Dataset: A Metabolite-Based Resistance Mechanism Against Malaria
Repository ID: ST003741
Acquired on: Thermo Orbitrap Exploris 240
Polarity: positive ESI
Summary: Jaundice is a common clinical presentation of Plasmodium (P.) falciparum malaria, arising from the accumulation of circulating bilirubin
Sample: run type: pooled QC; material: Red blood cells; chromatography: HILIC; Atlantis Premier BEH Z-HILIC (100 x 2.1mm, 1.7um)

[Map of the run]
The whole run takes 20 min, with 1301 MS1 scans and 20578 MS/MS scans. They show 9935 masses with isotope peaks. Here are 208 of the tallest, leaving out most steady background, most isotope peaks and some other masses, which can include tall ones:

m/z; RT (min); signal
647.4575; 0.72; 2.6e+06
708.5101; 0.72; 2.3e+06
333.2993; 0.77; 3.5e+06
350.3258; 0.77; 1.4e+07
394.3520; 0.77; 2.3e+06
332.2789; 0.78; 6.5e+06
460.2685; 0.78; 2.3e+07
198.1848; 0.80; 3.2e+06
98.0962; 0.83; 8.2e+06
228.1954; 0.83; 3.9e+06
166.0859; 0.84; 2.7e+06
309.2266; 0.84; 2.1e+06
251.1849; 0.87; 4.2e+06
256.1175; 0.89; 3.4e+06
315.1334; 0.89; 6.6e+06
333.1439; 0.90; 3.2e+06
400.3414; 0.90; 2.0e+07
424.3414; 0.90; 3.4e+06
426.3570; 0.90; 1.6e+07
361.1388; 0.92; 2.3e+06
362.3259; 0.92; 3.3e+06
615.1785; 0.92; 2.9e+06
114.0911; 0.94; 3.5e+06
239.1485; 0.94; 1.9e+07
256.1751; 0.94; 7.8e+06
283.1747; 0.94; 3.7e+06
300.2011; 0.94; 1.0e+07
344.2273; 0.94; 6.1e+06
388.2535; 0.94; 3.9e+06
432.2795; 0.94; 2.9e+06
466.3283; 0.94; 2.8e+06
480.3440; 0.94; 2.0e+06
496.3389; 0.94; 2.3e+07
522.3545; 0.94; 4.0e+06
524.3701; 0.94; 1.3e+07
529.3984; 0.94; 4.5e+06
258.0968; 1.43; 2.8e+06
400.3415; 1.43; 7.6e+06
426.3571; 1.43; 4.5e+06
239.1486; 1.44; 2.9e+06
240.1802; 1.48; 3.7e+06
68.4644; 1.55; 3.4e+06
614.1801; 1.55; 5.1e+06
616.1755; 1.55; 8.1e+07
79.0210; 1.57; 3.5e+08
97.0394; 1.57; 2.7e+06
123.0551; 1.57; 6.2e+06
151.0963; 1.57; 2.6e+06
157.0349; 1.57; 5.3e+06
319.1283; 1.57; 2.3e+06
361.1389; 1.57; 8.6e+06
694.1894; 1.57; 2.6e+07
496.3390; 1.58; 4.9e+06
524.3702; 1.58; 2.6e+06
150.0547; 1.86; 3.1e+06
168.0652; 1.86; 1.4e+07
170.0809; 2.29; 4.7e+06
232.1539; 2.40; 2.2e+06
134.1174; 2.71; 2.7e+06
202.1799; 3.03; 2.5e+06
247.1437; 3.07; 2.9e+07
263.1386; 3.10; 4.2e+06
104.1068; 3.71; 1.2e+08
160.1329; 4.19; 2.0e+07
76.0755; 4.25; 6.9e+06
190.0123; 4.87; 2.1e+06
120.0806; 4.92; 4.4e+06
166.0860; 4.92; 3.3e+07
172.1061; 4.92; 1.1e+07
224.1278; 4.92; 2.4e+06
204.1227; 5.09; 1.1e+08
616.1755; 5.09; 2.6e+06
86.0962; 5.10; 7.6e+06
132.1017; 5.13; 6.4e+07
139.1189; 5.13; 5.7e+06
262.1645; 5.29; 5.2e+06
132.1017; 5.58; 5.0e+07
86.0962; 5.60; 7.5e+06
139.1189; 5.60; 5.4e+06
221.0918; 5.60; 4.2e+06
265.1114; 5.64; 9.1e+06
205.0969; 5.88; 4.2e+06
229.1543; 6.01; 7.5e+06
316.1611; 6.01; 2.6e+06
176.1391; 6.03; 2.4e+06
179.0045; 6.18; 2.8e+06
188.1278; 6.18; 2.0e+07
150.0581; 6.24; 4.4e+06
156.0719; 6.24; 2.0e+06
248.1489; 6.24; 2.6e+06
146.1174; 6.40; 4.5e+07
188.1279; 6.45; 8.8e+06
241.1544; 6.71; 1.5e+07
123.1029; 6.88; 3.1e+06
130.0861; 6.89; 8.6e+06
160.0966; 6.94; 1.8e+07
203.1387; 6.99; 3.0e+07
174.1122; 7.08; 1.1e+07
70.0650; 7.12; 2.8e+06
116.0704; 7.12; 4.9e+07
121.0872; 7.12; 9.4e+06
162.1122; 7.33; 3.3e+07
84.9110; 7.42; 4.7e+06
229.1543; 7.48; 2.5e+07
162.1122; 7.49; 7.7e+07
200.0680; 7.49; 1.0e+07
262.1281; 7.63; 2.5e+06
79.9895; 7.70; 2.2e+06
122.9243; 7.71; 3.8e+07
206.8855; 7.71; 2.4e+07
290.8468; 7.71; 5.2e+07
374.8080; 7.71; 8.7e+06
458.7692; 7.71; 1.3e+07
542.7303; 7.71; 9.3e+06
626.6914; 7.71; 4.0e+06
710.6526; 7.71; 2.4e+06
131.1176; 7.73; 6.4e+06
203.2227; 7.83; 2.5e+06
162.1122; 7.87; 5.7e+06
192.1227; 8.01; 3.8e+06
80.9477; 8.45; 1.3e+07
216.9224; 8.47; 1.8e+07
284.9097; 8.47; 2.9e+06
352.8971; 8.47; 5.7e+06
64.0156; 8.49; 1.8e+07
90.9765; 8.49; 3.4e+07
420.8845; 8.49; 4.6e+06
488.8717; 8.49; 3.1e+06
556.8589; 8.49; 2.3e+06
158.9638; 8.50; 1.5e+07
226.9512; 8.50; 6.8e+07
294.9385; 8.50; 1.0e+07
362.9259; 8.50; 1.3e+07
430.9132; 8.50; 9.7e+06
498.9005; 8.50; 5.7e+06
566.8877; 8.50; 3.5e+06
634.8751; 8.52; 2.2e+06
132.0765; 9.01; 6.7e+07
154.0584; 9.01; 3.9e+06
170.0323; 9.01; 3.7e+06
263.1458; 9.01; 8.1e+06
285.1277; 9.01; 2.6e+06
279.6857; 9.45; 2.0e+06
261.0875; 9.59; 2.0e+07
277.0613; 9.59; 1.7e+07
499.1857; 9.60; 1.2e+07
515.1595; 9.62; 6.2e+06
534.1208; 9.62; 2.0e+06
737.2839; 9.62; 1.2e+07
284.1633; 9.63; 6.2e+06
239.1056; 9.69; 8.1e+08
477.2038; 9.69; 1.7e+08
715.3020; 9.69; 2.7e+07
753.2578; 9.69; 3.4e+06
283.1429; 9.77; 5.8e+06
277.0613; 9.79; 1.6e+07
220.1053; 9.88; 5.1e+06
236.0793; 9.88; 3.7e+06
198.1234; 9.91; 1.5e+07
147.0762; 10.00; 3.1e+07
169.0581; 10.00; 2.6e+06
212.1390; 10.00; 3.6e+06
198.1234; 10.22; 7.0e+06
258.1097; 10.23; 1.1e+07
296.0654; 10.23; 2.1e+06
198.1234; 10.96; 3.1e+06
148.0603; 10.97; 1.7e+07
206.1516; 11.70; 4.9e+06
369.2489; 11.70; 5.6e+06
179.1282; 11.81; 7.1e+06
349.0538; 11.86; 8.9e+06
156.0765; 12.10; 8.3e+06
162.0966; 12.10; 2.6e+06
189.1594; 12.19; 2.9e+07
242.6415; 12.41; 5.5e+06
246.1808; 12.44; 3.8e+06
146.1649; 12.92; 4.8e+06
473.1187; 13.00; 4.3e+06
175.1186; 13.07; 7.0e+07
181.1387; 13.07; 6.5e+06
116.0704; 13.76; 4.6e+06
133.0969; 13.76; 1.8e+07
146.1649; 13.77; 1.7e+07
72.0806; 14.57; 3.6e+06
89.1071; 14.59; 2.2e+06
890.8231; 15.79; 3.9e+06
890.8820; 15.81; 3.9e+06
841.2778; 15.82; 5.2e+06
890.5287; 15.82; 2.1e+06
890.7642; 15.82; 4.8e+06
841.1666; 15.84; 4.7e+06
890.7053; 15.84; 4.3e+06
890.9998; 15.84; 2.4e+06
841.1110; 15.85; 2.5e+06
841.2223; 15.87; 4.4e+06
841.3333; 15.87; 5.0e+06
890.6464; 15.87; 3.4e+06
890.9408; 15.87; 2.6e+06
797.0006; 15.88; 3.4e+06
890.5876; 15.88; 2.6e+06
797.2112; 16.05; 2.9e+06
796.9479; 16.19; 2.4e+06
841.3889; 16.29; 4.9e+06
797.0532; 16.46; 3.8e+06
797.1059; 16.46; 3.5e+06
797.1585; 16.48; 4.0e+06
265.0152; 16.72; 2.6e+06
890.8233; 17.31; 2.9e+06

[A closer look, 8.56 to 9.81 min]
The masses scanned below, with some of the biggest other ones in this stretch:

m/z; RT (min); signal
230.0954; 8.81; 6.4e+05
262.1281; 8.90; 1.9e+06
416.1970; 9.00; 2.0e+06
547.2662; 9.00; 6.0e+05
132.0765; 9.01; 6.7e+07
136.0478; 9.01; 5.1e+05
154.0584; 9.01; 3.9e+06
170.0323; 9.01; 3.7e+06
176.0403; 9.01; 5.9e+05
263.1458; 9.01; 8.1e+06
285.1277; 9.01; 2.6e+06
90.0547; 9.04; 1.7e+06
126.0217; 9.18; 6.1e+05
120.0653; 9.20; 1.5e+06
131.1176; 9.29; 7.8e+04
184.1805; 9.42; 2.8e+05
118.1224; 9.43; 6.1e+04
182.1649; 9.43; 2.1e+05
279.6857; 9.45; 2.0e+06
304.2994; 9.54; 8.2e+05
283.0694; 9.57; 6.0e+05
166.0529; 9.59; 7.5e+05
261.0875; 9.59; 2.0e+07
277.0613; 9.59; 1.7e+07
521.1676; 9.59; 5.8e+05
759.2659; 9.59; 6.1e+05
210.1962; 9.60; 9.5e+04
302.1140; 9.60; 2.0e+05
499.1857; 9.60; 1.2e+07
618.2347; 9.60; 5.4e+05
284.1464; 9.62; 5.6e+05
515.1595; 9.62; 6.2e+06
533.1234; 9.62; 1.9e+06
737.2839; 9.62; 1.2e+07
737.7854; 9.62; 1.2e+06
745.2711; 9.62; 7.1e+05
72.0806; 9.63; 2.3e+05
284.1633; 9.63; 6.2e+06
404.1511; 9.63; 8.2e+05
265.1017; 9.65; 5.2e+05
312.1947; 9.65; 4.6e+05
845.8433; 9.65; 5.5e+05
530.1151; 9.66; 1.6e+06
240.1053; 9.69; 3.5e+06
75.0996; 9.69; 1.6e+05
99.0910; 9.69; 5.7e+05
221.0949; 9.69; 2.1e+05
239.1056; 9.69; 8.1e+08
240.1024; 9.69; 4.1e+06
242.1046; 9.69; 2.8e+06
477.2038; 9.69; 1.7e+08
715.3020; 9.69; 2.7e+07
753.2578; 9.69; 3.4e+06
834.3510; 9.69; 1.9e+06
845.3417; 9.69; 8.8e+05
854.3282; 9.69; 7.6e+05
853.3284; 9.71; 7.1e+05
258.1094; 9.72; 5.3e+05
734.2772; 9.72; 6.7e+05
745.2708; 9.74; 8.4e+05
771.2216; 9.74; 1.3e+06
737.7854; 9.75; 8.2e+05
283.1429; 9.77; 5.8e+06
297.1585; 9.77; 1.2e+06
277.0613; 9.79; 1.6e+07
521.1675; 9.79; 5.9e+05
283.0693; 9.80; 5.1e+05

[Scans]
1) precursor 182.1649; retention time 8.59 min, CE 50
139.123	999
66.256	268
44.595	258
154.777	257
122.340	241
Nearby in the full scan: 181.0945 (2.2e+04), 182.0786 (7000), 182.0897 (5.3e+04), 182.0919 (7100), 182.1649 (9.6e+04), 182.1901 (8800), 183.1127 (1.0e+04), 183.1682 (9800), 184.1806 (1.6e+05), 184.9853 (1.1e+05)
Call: Composition C10H20N3+; not identified further. A better scan would help confirm this. Much of the strong signal is not assigned to this ion.

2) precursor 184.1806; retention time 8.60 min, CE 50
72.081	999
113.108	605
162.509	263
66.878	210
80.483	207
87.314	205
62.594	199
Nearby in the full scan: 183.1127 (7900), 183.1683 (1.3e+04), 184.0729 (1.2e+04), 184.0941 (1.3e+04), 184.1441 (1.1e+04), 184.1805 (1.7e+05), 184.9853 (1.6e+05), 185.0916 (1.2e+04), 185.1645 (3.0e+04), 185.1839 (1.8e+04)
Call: Composition C10H22N3+; not identified further. (p = 1.00).
Peaks:
72.081 = C4H10N+
113.108 = C6H13N2+ (C4H9N lost)

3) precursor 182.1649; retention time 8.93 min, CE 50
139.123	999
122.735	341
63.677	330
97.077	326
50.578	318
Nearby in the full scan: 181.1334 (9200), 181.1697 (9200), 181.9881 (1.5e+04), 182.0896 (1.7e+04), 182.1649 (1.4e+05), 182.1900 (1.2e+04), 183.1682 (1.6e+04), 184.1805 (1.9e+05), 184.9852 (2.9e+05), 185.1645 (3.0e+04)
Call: Composition C10H20N3+; not identified further. (p = 0.99).
Peaks:
97.077 = C5H9N2+ (C5H11N lost)
139.123 = C8H15N2+ (C2H5N lost)

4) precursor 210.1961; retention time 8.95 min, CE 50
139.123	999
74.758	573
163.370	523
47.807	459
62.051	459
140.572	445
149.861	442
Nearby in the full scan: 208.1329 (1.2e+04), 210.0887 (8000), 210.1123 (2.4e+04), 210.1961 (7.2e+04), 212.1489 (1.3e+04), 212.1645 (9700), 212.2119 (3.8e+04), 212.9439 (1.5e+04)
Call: Tentative composition C12H24N3+. Much of the strong signal is not assigned to this ion.

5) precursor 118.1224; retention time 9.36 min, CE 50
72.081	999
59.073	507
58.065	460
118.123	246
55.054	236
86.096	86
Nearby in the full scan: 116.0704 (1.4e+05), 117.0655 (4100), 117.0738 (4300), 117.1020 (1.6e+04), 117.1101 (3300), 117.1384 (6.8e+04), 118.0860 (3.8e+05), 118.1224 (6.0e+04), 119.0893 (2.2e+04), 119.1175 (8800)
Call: Composition C6H16NO+; not identified further. (p = 1.00). Class: Organonitrogen compounds.
Peaks:
55.054 = C4H7+
58.065 = C3H8N+ (C3H8O lost)
72.081 = C4H10N+ (C2H6O lost)
86.096 = C5H12N+ (CH4O lost)
118.123 = C6H16NO+ (precursor)
Structure candidates for C6H16NO [M]+, most likely first:
0.10 2-methylcholine, CC(O)C[N+](C)(C)C
0.90 none of these

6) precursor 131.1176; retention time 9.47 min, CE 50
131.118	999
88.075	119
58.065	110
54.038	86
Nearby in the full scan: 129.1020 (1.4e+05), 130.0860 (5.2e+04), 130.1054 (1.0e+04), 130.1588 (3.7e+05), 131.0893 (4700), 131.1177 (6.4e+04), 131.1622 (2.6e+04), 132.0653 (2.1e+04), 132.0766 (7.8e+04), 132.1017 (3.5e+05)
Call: Composition C6H15N2O+; not identified further. Possibly formed in the source. (p = 0.99).
Peaks:
58.065 = C3H8N+ (C3H7NO lost)
88.075 = C4H10NO+ (C2H5N lost)
131.118 = C6H15N2O+ (precursor)

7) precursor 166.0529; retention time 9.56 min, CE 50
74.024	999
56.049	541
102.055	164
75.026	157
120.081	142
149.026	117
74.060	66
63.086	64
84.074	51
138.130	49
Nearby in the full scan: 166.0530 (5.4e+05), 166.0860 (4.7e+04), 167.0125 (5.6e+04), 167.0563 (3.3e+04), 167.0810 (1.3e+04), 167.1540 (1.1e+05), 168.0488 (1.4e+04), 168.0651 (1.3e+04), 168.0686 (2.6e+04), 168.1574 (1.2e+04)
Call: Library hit: Methionine sulfoxide; C5H11NO3S; [M+H]+; CS(=O)CCC(N)C(=O)O. Isomers are not excluded. (Organic acids and derivatives / Carboxylic acids and derivatives).
Peaks:
56.049 = C3H6N+
74.024 = C2H4NO2+ (C3H8OS lost)
74.060 = C3H8NO+ (C2H4O2S lost)
102.055 = C4H8NO2+ from *CCC(N)C(=O)O
149.026 = C5H9O3S+ (NH3 lost)

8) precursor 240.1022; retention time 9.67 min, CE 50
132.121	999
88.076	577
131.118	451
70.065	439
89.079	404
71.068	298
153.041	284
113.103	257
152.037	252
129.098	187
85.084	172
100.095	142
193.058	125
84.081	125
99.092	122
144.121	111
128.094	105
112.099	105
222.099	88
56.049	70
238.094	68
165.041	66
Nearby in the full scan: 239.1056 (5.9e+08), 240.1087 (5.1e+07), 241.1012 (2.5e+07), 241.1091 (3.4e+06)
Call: Small ions: 131.118 C6H15N2O+, 88.076 C4H10NO+, 84.081 C5H10N+, 70.065 C4H8N+, 56.049 C3H6N+. Possible markers: 70.065 (proline immonium). Formula: undetermined. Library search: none. The spectrum may be mixed.

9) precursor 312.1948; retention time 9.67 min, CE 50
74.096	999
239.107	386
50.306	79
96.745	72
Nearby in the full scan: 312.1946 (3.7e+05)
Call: Tentative composition C20H26NO2+. A better scan would help confirm this. (p = 0.88).
Peaks:
74.096 = C4H12N+
239.107 = C16H15O2+ (C4H11N lost)
Structure candidates for C20H25NO2 [M+H]+, most likely first:
0.12 4-(diethylamino)-2,2-diphenylbutanoic acid, CCN(CC)CCC(C(=O)O)(c1ccccc1)c1ccccc1
0.88 none of these

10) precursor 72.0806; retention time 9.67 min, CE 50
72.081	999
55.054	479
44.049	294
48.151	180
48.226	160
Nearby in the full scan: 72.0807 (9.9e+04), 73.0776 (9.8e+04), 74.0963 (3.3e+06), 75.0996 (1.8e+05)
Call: C4H10N+; most likely C4H9N as [M+H]+. No structure assigned. (p = 0.88).
Peaks:
44.049 = C2H6N+ (C2H4 lost)
55.054 = C4H7+ (NH3 lost)
72.081 = C4H10N+ (precursor)
Structure candidates for C4H9N [M+H]+, most likely first:
0.18 Pyrrolidine, C1CCNC1
0.03 butan-1-imine, CCCC=N
0.79 none of these

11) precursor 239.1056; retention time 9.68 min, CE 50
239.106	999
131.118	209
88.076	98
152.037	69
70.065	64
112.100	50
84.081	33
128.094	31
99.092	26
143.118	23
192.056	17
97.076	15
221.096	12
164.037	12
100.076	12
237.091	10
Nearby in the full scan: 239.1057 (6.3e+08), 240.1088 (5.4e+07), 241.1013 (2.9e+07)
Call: 4-(2-Hydroxyethyl)-1-piperazineethanesulfonic acid, C8H18N2O4S, [M+H]+, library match (level 2). SMILES C1C[NH+](CCO)CCN1CCS(=O)(=O)[O-]. Class: Diazinanes.
Peaks:
70.065 = C4H8N+
84.081 = C5H10N+
88.076 = C4H10NO+
97.076 = C5H9N2+
99.092 = C5H11N2+
100.076 = C5H10NO+
131.118 = C6H15N2O+
143.118 = C7H15N2O+ (CH4O3S lost)
152.037 = C4H10NO3S+ (C4H9NO lost)
164.037 = C5H10NO3S+ (C3H9NO lost)
221.096 = C8H17N2O3S+ (H2O lost)
239.106 = C8H19N2O4S+ (precursor)

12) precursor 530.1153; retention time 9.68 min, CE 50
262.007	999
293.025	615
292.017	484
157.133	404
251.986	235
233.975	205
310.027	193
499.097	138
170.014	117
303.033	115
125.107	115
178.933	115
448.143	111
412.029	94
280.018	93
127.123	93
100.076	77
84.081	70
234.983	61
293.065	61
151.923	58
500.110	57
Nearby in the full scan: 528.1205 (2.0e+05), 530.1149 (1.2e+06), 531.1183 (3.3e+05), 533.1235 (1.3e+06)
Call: Small ions: 157.133 C8H17N2O+, 127.123 C7H15N2+, 125.107 C7H13N2+, 100.076 C5H10NO+, 84.081 C5H10N+. Formula: undetermined. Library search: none.

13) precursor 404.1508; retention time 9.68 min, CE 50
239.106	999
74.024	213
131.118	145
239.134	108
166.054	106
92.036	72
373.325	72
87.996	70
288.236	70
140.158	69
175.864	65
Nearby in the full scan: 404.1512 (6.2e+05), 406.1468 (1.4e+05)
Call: Small ions: 131.118 C6H15N2O+, 74.024 C2H4NO2+. Formula: undetermined. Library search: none.

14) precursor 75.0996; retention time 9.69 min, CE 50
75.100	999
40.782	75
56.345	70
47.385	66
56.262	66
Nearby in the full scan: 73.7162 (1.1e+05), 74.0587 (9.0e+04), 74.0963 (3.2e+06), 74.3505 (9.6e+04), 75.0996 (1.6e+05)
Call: Composition C4H12N+; not identified further. The selected precursor is its M+1 isotope peak.

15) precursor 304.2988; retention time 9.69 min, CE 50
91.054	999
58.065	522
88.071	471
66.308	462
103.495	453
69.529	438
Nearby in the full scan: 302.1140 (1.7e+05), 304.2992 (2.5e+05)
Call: Tentatively Benzododecinium, CCCCCCCCCCCC[N+](C)(C)Cc1ccccc1 or a related isomer (C21H38N, [M]+). Much of the strong signal is not assigned to this ion.

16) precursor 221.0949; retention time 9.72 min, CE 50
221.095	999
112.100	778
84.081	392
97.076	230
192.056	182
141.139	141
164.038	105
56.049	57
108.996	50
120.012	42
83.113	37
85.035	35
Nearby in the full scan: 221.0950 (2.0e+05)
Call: Elutes with scan 11, and the two masses fit one molecule, C8H18N2O4S, as [M+H]+ there and [M+H-H2O]+ here. [M+H-H2O]+ of C8H18N2O4S; best candidate, uncertain: 4-(2-Hydroxyethyl)-1-piperazineethanesulfonic acid, O=S(=O)(O)CCN1CCN(CCO)CC1. (p = 0.66). Class: Diazinanes.
Peaks:
56.049 = C3H6N+
84.081 = C5H10N+
97.076 = C5H9N2+
108.996 = C2H5O3S+
120.012 = C3H6NO2S+
141.139 = C8H17N2+ (SO3 lost)
164.038 = C5H10NO3S+ (C3H7N lost)
221.095 = C8H17N2O3S+ (precursor)
Structure candidates, most likely first:
0.66 4-(2-Hydroxyethyl)-1-piperazineethanesulfonic acid, O=S(=O)(O)CCN1CCN(CCO)CC1 as [M+H-H2O]+
0.03 C=CN1CCN(CCS(=O)(=O)O)CC1 as [M+H]+ (in silico)
0.31 none of these

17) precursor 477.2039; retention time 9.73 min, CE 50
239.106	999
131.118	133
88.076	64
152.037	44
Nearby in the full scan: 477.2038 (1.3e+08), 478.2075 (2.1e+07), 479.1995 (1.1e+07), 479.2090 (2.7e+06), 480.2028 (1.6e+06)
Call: Comes out with scan 11, and together they fit one molecule, C8H18N2O4S, as [M+H]+ there and [2M+H]+ here. The ion is then C16H37N4O8S2+.
Peaks:
88.076 = C4H10NO+
131.118 = C6H15N2O+
152.037 = C4H10NO3S+

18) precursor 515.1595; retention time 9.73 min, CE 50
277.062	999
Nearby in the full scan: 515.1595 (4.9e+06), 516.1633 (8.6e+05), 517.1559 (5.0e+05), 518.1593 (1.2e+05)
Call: Composition C16H36KN4O8S2+; not identified further. Another ion of the same compound would help confirm this. (p = 0.98)

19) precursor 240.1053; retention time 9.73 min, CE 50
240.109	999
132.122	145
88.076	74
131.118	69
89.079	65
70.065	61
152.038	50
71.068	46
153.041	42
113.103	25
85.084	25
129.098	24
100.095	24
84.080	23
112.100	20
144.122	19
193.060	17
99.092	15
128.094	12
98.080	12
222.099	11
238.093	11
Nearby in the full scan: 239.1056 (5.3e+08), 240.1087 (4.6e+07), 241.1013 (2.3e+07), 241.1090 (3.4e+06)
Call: Small ions: 88.076 C4H10NO+, 84.080 C5H10N+, 70.065 C4H8N+. Possible markers: 84.080 (lysine or pipecolate immonium), 70.065 (proline immonium). Formula: undetermined. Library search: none. The spectrum may be mixed.

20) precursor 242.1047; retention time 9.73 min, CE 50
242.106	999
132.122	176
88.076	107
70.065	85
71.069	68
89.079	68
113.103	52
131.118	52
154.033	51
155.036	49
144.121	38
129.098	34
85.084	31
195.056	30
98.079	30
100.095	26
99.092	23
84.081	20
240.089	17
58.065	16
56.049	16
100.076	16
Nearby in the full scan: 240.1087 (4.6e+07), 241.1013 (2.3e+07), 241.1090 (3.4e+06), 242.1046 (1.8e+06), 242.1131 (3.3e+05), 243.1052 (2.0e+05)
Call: Small ions: 100.076 C5H10NO+, 99.092 C5H11N2+, 88.076 C4H10NO+, 84.081 C5H10N+, 70.065 C4H8N+, 58.065 C3H8N+, 56.049 C3H6N+. Possible markers: 70.065 (proline immonium). Formula: undetermined. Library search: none.

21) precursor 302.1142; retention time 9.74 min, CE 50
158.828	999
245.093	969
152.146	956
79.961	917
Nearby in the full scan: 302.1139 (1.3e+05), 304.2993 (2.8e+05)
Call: Tentative composition C10H21N3NaO4S+. Another ion of the same compound would help confirm this. Much of the strong signal is not assigned to this ion.

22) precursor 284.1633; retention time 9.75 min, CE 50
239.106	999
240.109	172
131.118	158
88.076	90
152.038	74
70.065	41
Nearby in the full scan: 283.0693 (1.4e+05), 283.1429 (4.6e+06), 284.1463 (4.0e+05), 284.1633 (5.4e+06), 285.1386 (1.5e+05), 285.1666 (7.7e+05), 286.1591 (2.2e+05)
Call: Precursor loses C2H7N to 239.106. Ranked ion formulas (unconfirmed): C10H26N3O4S+, score 0.78. If right, neutral C10H25N3O4S, [M+H]+. Under C10H26N3O4S+: assigned product ions: 239.106 C8H19N2O4S+, 152.038 C4H10NO3S+, 131.118 C6H15N2O+, 88.076 C4H10NO+, 70.065 C4H8N+. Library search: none.

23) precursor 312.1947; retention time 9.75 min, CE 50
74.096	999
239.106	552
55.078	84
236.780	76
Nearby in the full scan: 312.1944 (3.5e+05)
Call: Tentative composition C20H26NO2+. A better scan would help confirm this. (p = 0.87).
Peaks:
74.096 = C4H12N+
239.106 = C16H15O2+ (C4H11N lost)
Structure candidates for C20H25NO2 [M+H]+, most likely first:
0.12 4-(diethylamino)-2,2-diphenylbutanoic acid, CCN(CC)CCC(C(=O)O)(c1ccccc1)c1ccccc1
0.88 none of these

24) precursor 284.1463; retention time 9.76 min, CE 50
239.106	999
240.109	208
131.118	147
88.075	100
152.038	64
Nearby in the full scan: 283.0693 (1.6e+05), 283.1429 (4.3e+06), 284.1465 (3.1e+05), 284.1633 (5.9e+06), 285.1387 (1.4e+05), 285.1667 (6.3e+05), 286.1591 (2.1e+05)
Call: Small ions: 131.118 C6H15N2O+, 88.075 C4H10NO+. Formula: undetermined. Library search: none. The spectrum may be mixed.

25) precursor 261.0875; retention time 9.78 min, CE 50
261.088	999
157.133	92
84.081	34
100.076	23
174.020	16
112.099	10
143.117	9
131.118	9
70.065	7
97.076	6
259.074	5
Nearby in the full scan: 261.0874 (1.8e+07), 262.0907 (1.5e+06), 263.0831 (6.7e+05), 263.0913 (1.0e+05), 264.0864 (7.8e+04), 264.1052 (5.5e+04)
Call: C8H18N2O4S, seen as [M+Na]+; assigned to 4-(2-Hydroxyethyl)-1-piperazineethanesulfonic acid, O=S(=O)(O)CCN1CCN(CCO)CC1. (p = 0.98). Class: Diazinanes.
Peaks:
70.065 = C4H8N+
84.081 = C5H10N+
97.076 = C5H9N2+
100.076 = C5H10NO+
131.118 = C6H15N2O+ from *N1CCN(CCO)CC1
143.117 = C7H15N2O+ from *CN1CCN(CCO)CC1
157.133 = C8H17N2O+ from *CCN1CCN(CCO)CC1
174.020 = C4H9NNaO3S+ (C4H9NO lost)
261.088 = C8H18N2NaO4S+ (precursor)
Structure candidates for C8H18N2O4S [M+Na]+, most likely first:
0.98 4-(2-Hydroxyethyl)-1-piperazineethanesulfonic acid, O=S(=O)(O)CCN1CCN(CCO)CC1
0.02 none of these

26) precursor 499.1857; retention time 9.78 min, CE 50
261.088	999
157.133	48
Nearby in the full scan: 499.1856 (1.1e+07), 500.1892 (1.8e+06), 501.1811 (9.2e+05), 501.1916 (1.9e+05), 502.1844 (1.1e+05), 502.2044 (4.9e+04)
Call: Appears at about the same time as scan 25, and the two masses fit one molecule, C8H18N2O4S, as [M+Na]+ there and [2M+Na]+ here. That would make the ion C16H36N4NaO8S2+.
Peaks:
157.133 = C8H17N2O+

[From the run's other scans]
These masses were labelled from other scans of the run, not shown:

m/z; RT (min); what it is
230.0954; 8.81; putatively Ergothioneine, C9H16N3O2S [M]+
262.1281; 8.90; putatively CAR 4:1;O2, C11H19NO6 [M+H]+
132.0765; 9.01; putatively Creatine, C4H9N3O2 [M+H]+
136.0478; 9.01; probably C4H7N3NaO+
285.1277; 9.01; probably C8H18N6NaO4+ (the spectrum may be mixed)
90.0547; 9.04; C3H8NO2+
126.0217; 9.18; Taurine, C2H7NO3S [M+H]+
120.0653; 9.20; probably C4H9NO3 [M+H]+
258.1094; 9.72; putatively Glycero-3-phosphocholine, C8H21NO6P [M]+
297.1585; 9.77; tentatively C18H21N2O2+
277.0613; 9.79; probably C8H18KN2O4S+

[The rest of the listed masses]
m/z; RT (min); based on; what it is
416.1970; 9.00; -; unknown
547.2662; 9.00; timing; probably [2M+Na]+ of the molecule that gives 285.1277 (C8H18N6O4)
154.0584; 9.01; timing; probably [M+Na]+ of the molecule that gives 132.0765 (putatively Creatine)
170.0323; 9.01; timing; probably [M+K]+ of the molecule that gives 132.0765 (putatively Creatine)
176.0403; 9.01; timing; probably [M+2Na-H]+ of the molecule that gives 132.0765 (putatively Creatine)
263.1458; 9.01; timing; probably [2M+H]+ of the molecule that gives 132.0765 (putatively Creatine)
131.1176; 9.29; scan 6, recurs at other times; C6H15N2O+ (perhaps background, or a peak's tail)
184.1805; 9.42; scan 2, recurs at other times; C10H22N3+ (perhaps background, or a peak's tail)
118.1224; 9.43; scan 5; C6H16NO+
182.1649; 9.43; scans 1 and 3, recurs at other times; probably C10H20N3+ (the spectrum may be mixed) (perhaps background, or a peak's tail)
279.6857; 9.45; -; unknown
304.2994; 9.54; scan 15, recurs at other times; tentatively Benzododecinium or an isomer, C21H38N [M]+ (the spectrum may be mixed), usually a lab contaminant (perhaps background, or a peak's tail)
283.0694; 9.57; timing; probably [M+2Na-H]+ of the molecule that gives 261.0875 (C8H18N2O4S), usually a lab contaminant
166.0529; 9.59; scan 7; putatively Methionine sulfoxide, C5H11NO3S [M+H]+
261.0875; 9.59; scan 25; 4-(2-Hydroxyethyl)-1-piperazineethanesulfonic acid, C8H18N2O4S [M+Na]+, usually a lab contaminant
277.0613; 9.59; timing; probably [M+K]+ of the molecule that gives 261.0875 (C8H18N2O4S), usually a lab contaminant
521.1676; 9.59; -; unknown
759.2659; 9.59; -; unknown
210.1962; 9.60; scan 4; tentatively C12H24N3+ (the spectrum may be mixed)
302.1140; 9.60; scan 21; tentatively C10H21N3NaO4S+ (the spectrum may be mixed)
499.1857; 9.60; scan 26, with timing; probably [2M+Na]+ of the molecule that gives 261.0875 (C8H18N2O4S), usually a lab contaminant
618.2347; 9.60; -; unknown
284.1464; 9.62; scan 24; unknown
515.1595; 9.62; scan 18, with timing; probably [2M+K]+ of the molecule that gives 261.0875 (C8H18N2O4S), usually a lab contaminant
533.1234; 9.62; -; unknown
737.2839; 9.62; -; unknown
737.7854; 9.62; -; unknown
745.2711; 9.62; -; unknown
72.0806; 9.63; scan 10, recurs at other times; probably C4H9N [M+H]+ (perhaps background, or a peak's tail)
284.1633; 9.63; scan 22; unknown
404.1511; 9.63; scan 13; unknown
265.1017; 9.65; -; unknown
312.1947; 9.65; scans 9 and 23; tentatively C20H26NO2+
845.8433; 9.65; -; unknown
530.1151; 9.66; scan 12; unknown
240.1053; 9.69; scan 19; unknown
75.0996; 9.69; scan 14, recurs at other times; perhaps an isotope peak of C4H12N+ (perhaps background, or a peak's tail)
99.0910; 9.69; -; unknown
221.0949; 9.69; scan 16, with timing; probably [M+H-H2O]+ of the molecule that gives 239.1056 (C8H18N2O4S), usually a lab contaminant
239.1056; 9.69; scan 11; putatively 4-(2-Hydroxyethyl)-1-piperazineethanesulfonic acid, C8H18N2O4S [M+H]+, usually a lab contaminant
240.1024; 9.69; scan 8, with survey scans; probably an isotope peak of 239.1056
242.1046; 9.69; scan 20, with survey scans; probably an isotope peak of 239.1056
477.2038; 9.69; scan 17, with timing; probably [2M+H]+ of the molecule that gives 239.1056 (C8H18N2O4S), usually a lab contaminant
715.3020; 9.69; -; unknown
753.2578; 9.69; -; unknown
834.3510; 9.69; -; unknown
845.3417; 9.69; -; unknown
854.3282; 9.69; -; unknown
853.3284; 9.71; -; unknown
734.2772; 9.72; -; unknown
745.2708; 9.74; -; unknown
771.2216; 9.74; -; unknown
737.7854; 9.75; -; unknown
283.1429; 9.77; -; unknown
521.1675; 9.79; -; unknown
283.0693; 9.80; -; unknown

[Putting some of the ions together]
- At 9.01 min, 5 masses probably come from one molecule, putatively Creatine (C4H9N3O2): 132.0765 [M+H]+, 154.0584 [M+Na]+, 170.0323 [M+K]+, 176.0403 [M+2Na-H]+ and 263.1458 [2M+H]+.
- At 9.01 min, 2 masses probably come from one molecule, C8H18N6O4: 285.1277 [M+Na]+ and 547.2662 [2M+Na]+.
- At 9.59 min, 5 masses probably come from one molecule, 4-(2-Hydroxyethyl)-1-piperazineethanesulfonic acid (C8H18N2O4S), usually a lab contaminant: 261.0875 [M+Na]+, 277.0613 [M+K]+, 283.0694 [M+2Na-H]+, 499.1857 [2M+Na]+ and 515.1595 [2M+K]+.
- At 9.69 min, 3 masses probably come from one molecule, putatively 4-(2-Hydroxyethyl)-1-piperazineethanesulfonic acid (C8H18N2O4S), usually a lab contaminant: 239.1056 [M+H]+, 221.0949 [M+H-H2O]+ and 477.2038 [2M+H]+.